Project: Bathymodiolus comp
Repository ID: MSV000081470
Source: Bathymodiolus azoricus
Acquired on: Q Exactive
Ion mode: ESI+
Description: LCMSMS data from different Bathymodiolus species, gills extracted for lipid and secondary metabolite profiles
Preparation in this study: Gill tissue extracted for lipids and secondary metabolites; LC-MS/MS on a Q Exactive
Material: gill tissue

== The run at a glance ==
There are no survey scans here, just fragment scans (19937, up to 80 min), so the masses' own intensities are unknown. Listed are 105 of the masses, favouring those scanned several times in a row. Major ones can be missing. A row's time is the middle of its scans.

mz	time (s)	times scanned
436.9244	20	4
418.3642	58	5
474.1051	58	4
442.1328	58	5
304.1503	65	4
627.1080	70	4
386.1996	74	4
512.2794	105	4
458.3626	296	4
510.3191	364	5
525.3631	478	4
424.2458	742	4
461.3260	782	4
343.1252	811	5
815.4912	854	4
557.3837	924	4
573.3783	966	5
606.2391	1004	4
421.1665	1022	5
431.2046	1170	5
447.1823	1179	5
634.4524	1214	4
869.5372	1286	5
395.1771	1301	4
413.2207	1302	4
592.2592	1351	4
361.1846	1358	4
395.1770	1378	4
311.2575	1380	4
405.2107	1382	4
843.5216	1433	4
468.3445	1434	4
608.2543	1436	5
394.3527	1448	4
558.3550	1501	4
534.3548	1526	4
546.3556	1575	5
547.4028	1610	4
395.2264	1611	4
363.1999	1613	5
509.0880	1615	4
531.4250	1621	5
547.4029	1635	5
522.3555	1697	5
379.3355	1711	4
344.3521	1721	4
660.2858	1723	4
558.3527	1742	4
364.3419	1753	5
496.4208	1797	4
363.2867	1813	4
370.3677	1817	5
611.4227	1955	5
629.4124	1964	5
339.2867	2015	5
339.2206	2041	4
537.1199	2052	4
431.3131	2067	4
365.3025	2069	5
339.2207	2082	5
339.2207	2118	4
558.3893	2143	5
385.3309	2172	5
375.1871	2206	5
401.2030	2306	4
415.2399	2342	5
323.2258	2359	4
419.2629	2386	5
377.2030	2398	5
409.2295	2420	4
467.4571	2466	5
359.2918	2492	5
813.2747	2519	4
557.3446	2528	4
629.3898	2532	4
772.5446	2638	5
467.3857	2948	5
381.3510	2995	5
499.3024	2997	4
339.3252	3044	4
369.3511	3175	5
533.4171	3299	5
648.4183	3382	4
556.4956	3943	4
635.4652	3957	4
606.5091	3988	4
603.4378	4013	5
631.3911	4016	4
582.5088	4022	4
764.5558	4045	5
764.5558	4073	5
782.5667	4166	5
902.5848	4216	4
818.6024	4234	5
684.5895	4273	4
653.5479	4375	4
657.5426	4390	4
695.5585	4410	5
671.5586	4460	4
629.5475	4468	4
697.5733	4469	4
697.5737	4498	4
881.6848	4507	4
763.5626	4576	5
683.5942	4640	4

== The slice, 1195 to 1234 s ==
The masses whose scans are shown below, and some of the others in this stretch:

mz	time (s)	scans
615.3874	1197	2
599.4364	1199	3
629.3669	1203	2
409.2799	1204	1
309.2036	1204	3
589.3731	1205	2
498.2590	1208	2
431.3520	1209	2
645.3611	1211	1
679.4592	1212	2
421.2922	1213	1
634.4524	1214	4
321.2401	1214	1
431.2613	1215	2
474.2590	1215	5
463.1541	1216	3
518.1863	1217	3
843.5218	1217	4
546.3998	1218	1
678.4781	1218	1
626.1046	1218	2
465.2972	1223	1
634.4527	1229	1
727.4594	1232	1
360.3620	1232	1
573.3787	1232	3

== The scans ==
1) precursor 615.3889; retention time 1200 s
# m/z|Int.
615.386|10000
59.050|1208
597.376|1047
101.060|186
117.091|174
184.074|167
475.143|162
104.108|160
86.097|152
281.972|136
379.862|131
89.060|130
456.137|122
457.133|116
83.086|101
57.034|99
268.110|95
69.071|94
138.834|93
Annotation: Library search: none. No confident formula. Low-mass fragments fit 117.091 C6H13O2+, 104.108 C5H14NO+, 101.060 C5H9O2+, 89.060 C4H9O2+, 86.097 C5H12N+, 83.086 C6H11+, 69.071 C5H9+.

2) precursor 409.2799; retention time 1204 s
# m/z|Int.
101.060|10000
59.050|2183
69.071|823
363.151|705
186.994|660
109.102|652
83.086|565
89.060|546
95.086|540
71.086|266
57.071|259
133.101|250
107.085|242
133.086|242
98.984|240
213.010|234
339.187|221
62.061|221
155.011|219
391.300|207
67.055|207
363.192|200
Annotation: C20H41O8+; most likely C20H40O8 as [M+H]+. No structure assigned. Estimated probability 0.88. Likely class: Carboxylic acids and derivatives. This scan alone may not settle the call.
Fragment ions: 59.050 = C3H7O+; 69.071 = C5H9+; 83.086 = C6H11+; 89.060 = C4H9O2+; 95.086 = C7H11+; 101.060 = C5H9O2+; 109.102 = C8H13+

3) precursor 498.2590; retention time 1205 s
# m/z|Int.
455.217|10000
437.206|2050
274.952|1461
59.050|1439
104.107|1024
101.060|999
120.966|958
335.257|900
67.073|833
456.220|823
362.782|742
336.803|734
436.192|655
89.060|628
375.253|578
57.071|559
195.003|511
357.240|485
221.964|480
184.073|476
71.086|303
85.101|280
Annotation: Probably LPE 18:3, C23H42NO7P, as [M+Na]+. Estimated probability 0.89.
Fragment ions: 57.071 = C4H9+; 59.050 = C3H7O+; 89.060 = C4H9O2+; 101.060 = C5H9O2+; 104.107 = C5H14NO+; 195.003 = C3H9NaO6P+; 335.257 = C19H36NaO3+; 357.240 = C21H34NaO3+; 375.253 = C21H36NaO4+; 437.206 = C21H35NaO6P+; 455.217 = C21H37NaO7P+

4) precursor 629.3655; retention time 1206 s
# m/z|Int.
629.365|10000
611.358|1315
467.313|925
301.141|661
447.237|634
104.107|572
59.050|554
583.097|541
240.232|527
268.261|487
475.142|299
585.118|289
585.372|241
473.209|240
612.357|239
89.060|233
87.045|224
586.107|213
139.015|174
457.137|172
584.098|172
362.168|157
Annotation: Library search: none. No confident formula. Losses from the precursor: H2O to 611.358, C6H10O5 to 467.313. Low-mass fragments fit 104.107 C5H14NO+, 89.060 C4H9O2+, 87.045 C4H7O2+, 59.050 C3H7O+.

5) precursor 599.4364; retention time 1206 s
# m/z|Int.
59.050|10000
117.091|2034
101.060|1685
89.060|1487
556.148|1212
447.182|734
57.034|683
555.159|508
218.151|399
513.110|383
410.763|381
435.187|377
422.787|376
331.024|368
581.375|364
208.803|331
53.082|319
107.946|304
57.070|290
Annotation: Tentatively CC(O)COC(C)COC(C)COC(C)COC(C)COCC(C)OCC(C)OCC(C)OCC(C)OCC(C)O or a related isomer (C30H62O11, [M+H]+). Estimated probability 0.52. Likely class: Organooxygen compounds.
Fragment ions: 57.034 = C3H5O+; 59.050 = C3H7O+; 89.060 = C4H9O2+; 101.060 = C5H9O2+; 117.091 = C6H13O2+

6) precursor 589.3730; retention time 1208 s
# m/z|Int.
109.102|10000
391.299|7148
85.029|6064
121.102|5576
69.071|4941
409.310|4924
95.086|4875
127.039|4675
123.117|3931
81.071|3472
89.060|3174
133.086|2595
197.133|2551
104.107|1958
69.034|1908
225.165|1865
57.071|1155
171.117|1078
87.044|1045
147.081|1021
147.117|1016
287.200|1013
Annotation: C34H53O8+; most likely C34H52O8 as [M+H]+. No structure assigned. Estimated probability 0.83.
Fragment ions: 57.071 = C4H9+; 69.034 = C4H5O+; 69.071 = C5H9+; 81.071 = C6H9+; 85.029 = C4H5O2+; 87.044 = C4H7O2+; 95.086 = C7H11+; 109.102 = C8H13+; 121.102 = C9H13+; 123.117 = C9H15+; 127.039 = C6H7O3+; 147.081 = C10H11O+; 147.117 = C11H15+; 171.117 = C13H15+; 197.133 = C15H17+; 225.165 = C17H21+; 287.200 = C19H27O2+; 409.310 = C28H41O2+

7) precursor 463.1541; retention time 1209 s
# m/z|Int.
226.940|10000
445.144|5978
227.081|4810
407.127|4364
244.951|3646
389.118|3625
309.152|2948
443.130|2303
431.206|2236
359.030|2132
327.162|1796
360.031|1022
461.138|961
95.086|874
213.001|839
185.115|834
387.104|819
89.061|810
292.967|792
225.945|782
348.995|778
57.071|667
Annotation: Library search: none. No confident formula. Low-mass fragments fit 95.086 C7H11+, 89.061 C4H9O2+, 57.071 C4H9+.

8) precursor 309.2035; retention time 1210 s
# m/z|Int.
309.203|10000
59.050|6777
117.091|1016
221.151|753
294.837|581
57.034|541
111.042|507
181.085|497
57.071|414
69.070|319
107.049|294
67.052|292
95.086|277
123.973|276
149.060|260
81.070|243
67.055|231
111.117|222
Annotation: [M+Na]+ of C16H30O4; best candidate, uncertain: 2,2,4-Trimethyl-1,3-pentadienol diisobutyrate, CC(C)C(=O)OCC(C)(C)C(OC(=O)C(C)C)C(C)C. Estimated probability 0.51.
Candidates for C16H30O4 [M+Na]+, with the chance of each: 2,2,4-Trimethyl-1,3-pentadienol diisobutyrate, CC(C)C(=O)OCC(C)(C)C(OC(=O)C(C)C)C(C)C (51%); something else (49%)
Fragment ions: 57.034 = C3H5O+; 57.071 = C4H9+; 59.050 = C3H7O+; 69.070 = C5H9+; 95.086 = C7H11+; 107.049 = C7H7O+; 111.042 = C4H8NaO2+; 117.091 = C6H13O2+; 221.151 = C12H22NaO2+; 309.203 = C16H30NaO4+ (precursor)

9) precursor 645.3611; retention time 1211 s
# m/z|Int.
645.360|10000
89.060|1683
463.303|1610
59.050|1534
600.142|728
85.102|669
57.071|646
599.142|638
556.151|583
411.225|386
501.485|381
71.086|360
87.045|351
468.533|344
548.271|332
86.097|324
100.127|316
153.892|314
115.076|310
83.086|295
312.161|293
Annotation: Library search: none. No confident formula. Low-mass fragments fit 115.076 C6H11O2+, 89.060 C4H9O2+, 87.045 C4H7O2+, 86.097 C5H12N+, 85.102 C6H13+, 83.086 C6H11+, 59.050 C3H7O+, 57.071 C4H9+.

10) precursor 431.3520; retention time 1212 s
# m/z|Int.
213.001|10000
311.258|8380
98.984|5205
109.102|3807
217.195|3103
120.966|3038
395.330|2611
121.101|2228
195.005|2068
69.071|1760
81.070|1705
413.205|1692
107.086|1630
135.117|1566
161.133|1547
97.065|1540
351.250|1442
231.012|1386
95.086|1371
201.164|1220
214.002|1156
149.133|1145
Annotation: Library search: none. No confident formula. Low-mass fragments fit 161.133 C12H17+, 149.133 C11H17+, 135.117 C10H15+, 121.101 C9H13+, 109.102 C8H13+, 107.086 C8H11+, 97.065 C6H9O+, 95.086 C7H11+, 81.070 C6H9+, 69.071 C5H9+.

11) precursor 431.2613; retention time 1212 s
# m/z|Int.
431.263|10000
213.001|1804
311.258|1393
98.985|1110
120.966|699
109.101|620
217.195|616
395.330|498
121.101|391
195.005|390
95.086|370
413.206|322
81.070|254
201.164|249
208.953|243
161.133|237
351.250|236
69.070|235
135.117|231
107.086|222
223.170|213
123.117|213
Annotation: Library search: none. Candidate ion formulas, none certain: C20H40NaO8+, score 0.12. Low-mass fragments fit 161.133 C12H17+, 135.117 C10H15+, 123.117 C9H15+, 121.101 C9H13+, 109.101 C8H13+, 107.086 C8H11+, 95.086 C7H11+, 81.070 C6H9+, 69.070 C5H9+.

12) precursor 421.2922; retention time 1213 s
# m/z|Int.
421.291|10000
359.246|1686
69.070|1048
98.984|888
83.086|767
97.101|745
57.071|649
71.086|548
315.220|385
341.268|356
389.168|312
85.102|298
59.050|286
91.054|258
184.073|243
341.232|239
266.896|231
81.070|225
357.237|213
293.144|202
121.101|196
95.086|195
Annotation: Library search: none. No confident formula. Low-mass fragments fit 121.101 C9H13+, 97.101 C7H13+, 95.086 C7H11+, 91.054 C7H7+, 85.102 C6H13+, 83.086 C6H11+, 81.070 C6H9+, 71.086 C5H11+, 69.070 C5H9+, 59.050 C3H7O+, 57.071 C4H9+.

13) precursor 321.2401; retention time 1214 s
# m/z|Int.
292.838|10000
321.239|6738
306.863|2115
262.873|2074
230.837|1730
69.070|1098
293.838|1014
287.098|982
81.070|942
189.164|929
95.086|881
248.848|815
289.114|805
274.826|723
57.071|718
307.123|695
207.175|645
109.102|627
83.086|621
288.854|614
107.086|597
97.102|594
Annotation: Tentative composition C18H34NaO3+. The call may need more than this one scan. Some main peaks are unassigned, so the spectrum may be mixed.

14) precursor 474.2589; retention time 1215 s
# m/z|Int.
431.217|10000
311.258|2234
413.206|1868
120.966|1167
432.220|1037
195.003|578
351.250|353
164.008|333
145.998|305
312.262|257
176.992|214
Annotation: A weak lead: LPE 16:1, C21H42NO7P, [M+Na]+. Estimated probability 0.52.
Fragment ions: 195.003 = C3H9NaO6P+; 311.258 = C17H36NaO3+; 413.206 = C19H35NaO6P+; 431.217 = C19H37NaO7P+

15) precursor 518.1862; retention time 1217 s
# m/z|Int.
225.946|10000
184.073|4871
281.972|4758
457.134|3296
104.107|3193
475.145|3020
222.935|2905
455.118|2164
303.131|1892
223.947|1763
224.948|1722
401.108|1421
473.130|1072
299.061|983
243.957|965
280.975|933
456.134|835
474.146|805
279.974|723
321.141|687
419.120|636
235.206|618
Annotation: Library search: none. No confident formula. Losses from the precursor: C2H7N to 473.130. Low-mass fragments fit 104.107 C5H14NO+.

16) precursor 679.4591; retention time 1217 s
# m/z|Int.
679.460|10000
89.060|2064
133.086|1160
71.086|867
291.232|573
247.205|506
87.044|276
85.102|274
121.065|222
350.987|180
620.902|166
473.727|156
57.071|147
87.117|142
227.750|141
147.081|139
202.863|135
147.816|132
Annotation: [M+Na]+ of C33H68O12; best candidate, uncertain: PPG (11), CC(O)COC(C)COC(C)COC(C)COC(C)COC(C)COC(C)COC(C)COC(C)COC(C)COC(C)CO. Estimated probability 0.62. Likely class: Organooxygen compounds. This ion alone may not settle the call.
Fragment ions: 57.071 = C4H9+; 71.086 = C5H11+; 85.102 = C6H13+; 87.044 = C4H7O2+; 87.117 = C6H15+; 89.060 = C4H9O2+; 121.065 = C8H9O+; 133.086 = C6H13O3+; 147.081 = C10H11O+; 291.232 = C19H31O2+; 679.460 = C33H68NaO12+ (precursor)

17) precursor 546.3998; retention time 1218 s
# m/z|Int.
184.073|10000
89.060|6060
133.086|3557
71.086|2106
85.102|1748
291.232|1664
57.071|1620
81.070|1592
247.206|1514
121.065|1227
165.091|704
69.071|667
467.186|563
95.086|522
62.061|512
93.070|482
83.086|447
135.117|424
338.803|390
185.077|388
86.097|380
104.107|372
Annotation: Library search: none. No confident formula. Low-mass fragments fit 133.086 C6H13O3+, 121.065 C8H9O+, 95.086 C7H11+, 89.060 C4H9O2+, 85.102 C6H13+, 81.070 C6H9+, 71.086 C5H11+, 69.071 C5H9+, 62.061 C2H8NO+.

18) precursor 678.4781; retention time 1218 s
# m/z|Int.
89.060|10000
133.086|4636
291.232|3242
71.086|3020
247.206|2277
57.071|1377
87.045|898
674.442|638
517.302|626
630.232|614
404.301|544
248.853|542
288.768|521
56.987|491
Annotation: C35H68NO11+; most likely C35H64O11 as [M+NH4]+. No structure assigned. Estimated probability 0.95. Likely class: Phenol ethers.
Candidates for C35H64O11 [M+NH4]+, with the chance of each: CCCCCCCCCc1ccc(OCCOCCOCCOCCOCCOCCOCCOCCOCCOCCO)cc1 (29%); CCCCCCC(C)(C)c1ccc(OCCOCCOCCOCCOCCOCCOCCOCCOCCOCCO)cc1 (14%); CC(C)C(C)CC(C)(C)c1ccc(OCCOCCOCCOCCOCCOCCOCCOCCOCCOCCO)cc1 (6%); CC(C)CCCCCCc1ccc(OCCOCCOCCOCCOCCOCCOCCOCCOCCOCCO)cc1 (3%); something else (48%)
Fragment ions: 57.071 = C4H9+; 71.086 = C5H11+; 87.045 = C4H7O2+; 89.060 = C4H9O2+; 133.086 = C6H13O3+; 247.206 = C17H27O+; 291.232 = C19H31O2+; 404.301 = C21H42NO6+

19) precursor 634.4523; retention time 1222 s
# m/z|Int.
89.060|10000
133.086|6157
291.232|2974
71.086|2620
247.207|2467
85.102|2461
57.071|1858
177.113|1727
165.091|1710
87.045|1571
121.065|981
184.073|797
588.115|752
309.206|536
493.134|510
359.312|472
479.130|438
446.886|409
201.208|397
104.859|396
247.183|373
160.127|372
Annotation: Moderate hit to Nonoxynol-9, CCCCCCCCCc1ccc(OCCOCCOCCOCCOCCOCCOCCOCCOCCO)cc1; C33H60O10 as [M+NH4]+. The formula is firmer than the structure. (Phenol ethers).
Fragment ions: 57.071 = C4H9+; 71.086 = C5H11+; 85.102 = C6H13+; 87.045 = C4H7O2+; 89.060 = C4H9O2+; 121.065 = C8H9O+; 133.086 = C6H13O3+; 165.091 = C10H13O2+; 177.113 = C8H17O4+; 247.207 = C17H27O+; 291.232 = C19H31O2+

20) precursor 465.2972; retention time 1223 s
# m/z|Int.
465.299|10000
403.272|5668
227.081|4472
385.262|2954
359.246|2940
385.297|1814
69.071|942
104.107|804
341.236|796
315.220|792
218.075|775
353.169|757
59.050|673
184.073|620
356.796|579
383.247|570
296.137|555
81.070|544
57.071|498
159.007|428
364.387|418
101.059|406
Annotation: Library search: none. No confident formula. Low-mass fragments fit 104.107 C5H14NO+, 81.070 C6H9+, 69.071 C5H9+, 59.050 C3H7O+, 57.071 C4H9+.

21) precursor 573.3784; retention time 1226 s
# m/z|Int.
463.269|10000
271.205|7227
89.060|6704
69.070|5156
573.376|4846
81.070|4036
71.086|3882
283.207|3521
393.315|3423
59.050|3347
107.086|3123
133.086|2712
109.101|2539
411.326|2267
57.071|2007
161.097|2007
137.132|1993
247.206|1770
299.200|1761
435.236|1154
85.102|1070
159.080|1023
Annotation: C34H53O7+; most likely C34H52O7 as [M+H]+. No structure assigned. Estimated probability 0.93.
Fragment ions: 57.071 = C4H9+; 59.050 = C3H7O+; 69.070 = C5H9+; 71.086 = C5H11+; 81.070 = C6H9+; 85.102 = C6H13+; 107.086 = C8H11+; 109.101 = C8H13+; 137.132 = C10H17+; 159.080 = C11H11O+; 161.097 = C11H13O+; 247.206 = C17H27O+; 283.207 = C20H27O+; 393.315 = C28H41O+; 411.326 = C28H43O2+; 463.269 = C26H39O7+; 573.376 = C34H53O7+ (precursor)

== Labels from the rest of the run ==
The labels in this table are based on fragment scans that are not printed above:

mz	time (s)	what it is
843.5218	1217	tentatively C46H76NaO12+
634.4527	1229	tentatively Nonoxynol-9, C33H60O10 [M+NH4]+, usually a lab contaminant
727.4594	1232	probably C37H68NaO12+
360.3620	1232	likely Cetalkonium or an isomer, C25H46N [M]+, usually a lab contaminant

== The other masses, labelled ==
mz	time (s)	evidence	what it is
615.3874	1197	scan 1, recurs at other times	unknown (perhaps background, or a peak's tail)
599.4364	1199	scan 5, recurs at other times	tentatively CC(O)COC(C)COC(C)COC(C)COC(C)COCC(C)OCC(C)OCC(C)OCC(C)OCC(C)O or an isomer, C30H62O11 [M+H]+, usually a lab contaminant (perhaps background, or a peak's tail)
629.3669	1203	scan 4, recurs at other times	unknown (perhaps background, or a peak's tail)
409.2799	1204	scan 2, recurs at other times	probably C20H40O8 [M+H]+ (perhaps background, or a peak's tail)
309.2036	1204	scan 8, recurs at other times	tentatively 2,2,4-Trimethyl-1,3-pentadienol diisobutyrate, C16H30O4 [M+Na]+, usually a lab contaminant (perhaps background, or a peak's tail)
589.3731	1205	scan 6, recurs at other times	probably C34H52O8 [M+H]+ (perhaps background, or a peak's tail)
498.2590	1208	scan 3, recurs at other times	likely LPE 18:3, C23H42NO7P [M+Na]+ (perhaps background, or a peak's tail)
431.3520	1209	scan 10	unknown
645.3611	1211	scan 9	unknown
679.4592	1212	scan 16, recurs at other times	tentatively PPG (11), C33H68O12 [M+Na]+, usually a lab contaminant (perhaps background, or a peak's tail)
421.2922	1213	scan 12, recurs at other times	unknown (perhaps background, or a peak's tail)
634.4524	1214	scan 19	tentatively Nonoxynol-9 or an isomer, C33H60O10 [M+NH4]+, usually a lab contaminant
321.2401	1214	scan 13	tentatively C18H34NaO3+ (the spectrum may be mixed)
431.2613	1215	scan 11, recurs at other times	unknown (perhaps background, or a peak's tail)
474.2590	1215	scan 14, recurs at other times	tentatively LPE 16:1, C21H42NO7P [M+Na]+ (perhaps background, or a peak's tail)
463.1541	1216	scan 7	unknown
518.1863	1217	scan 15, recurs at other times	unknown (perhaps background, or a peak's tail)
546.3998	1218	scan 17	unknown
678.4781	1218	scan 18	probably C35H64O11 [M+NH4]+
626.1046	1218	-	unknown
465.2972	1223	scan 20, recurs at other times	unknown (perhaps background, or a peak's tail)
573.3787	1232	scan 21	probably C34H52O7 [M+H]+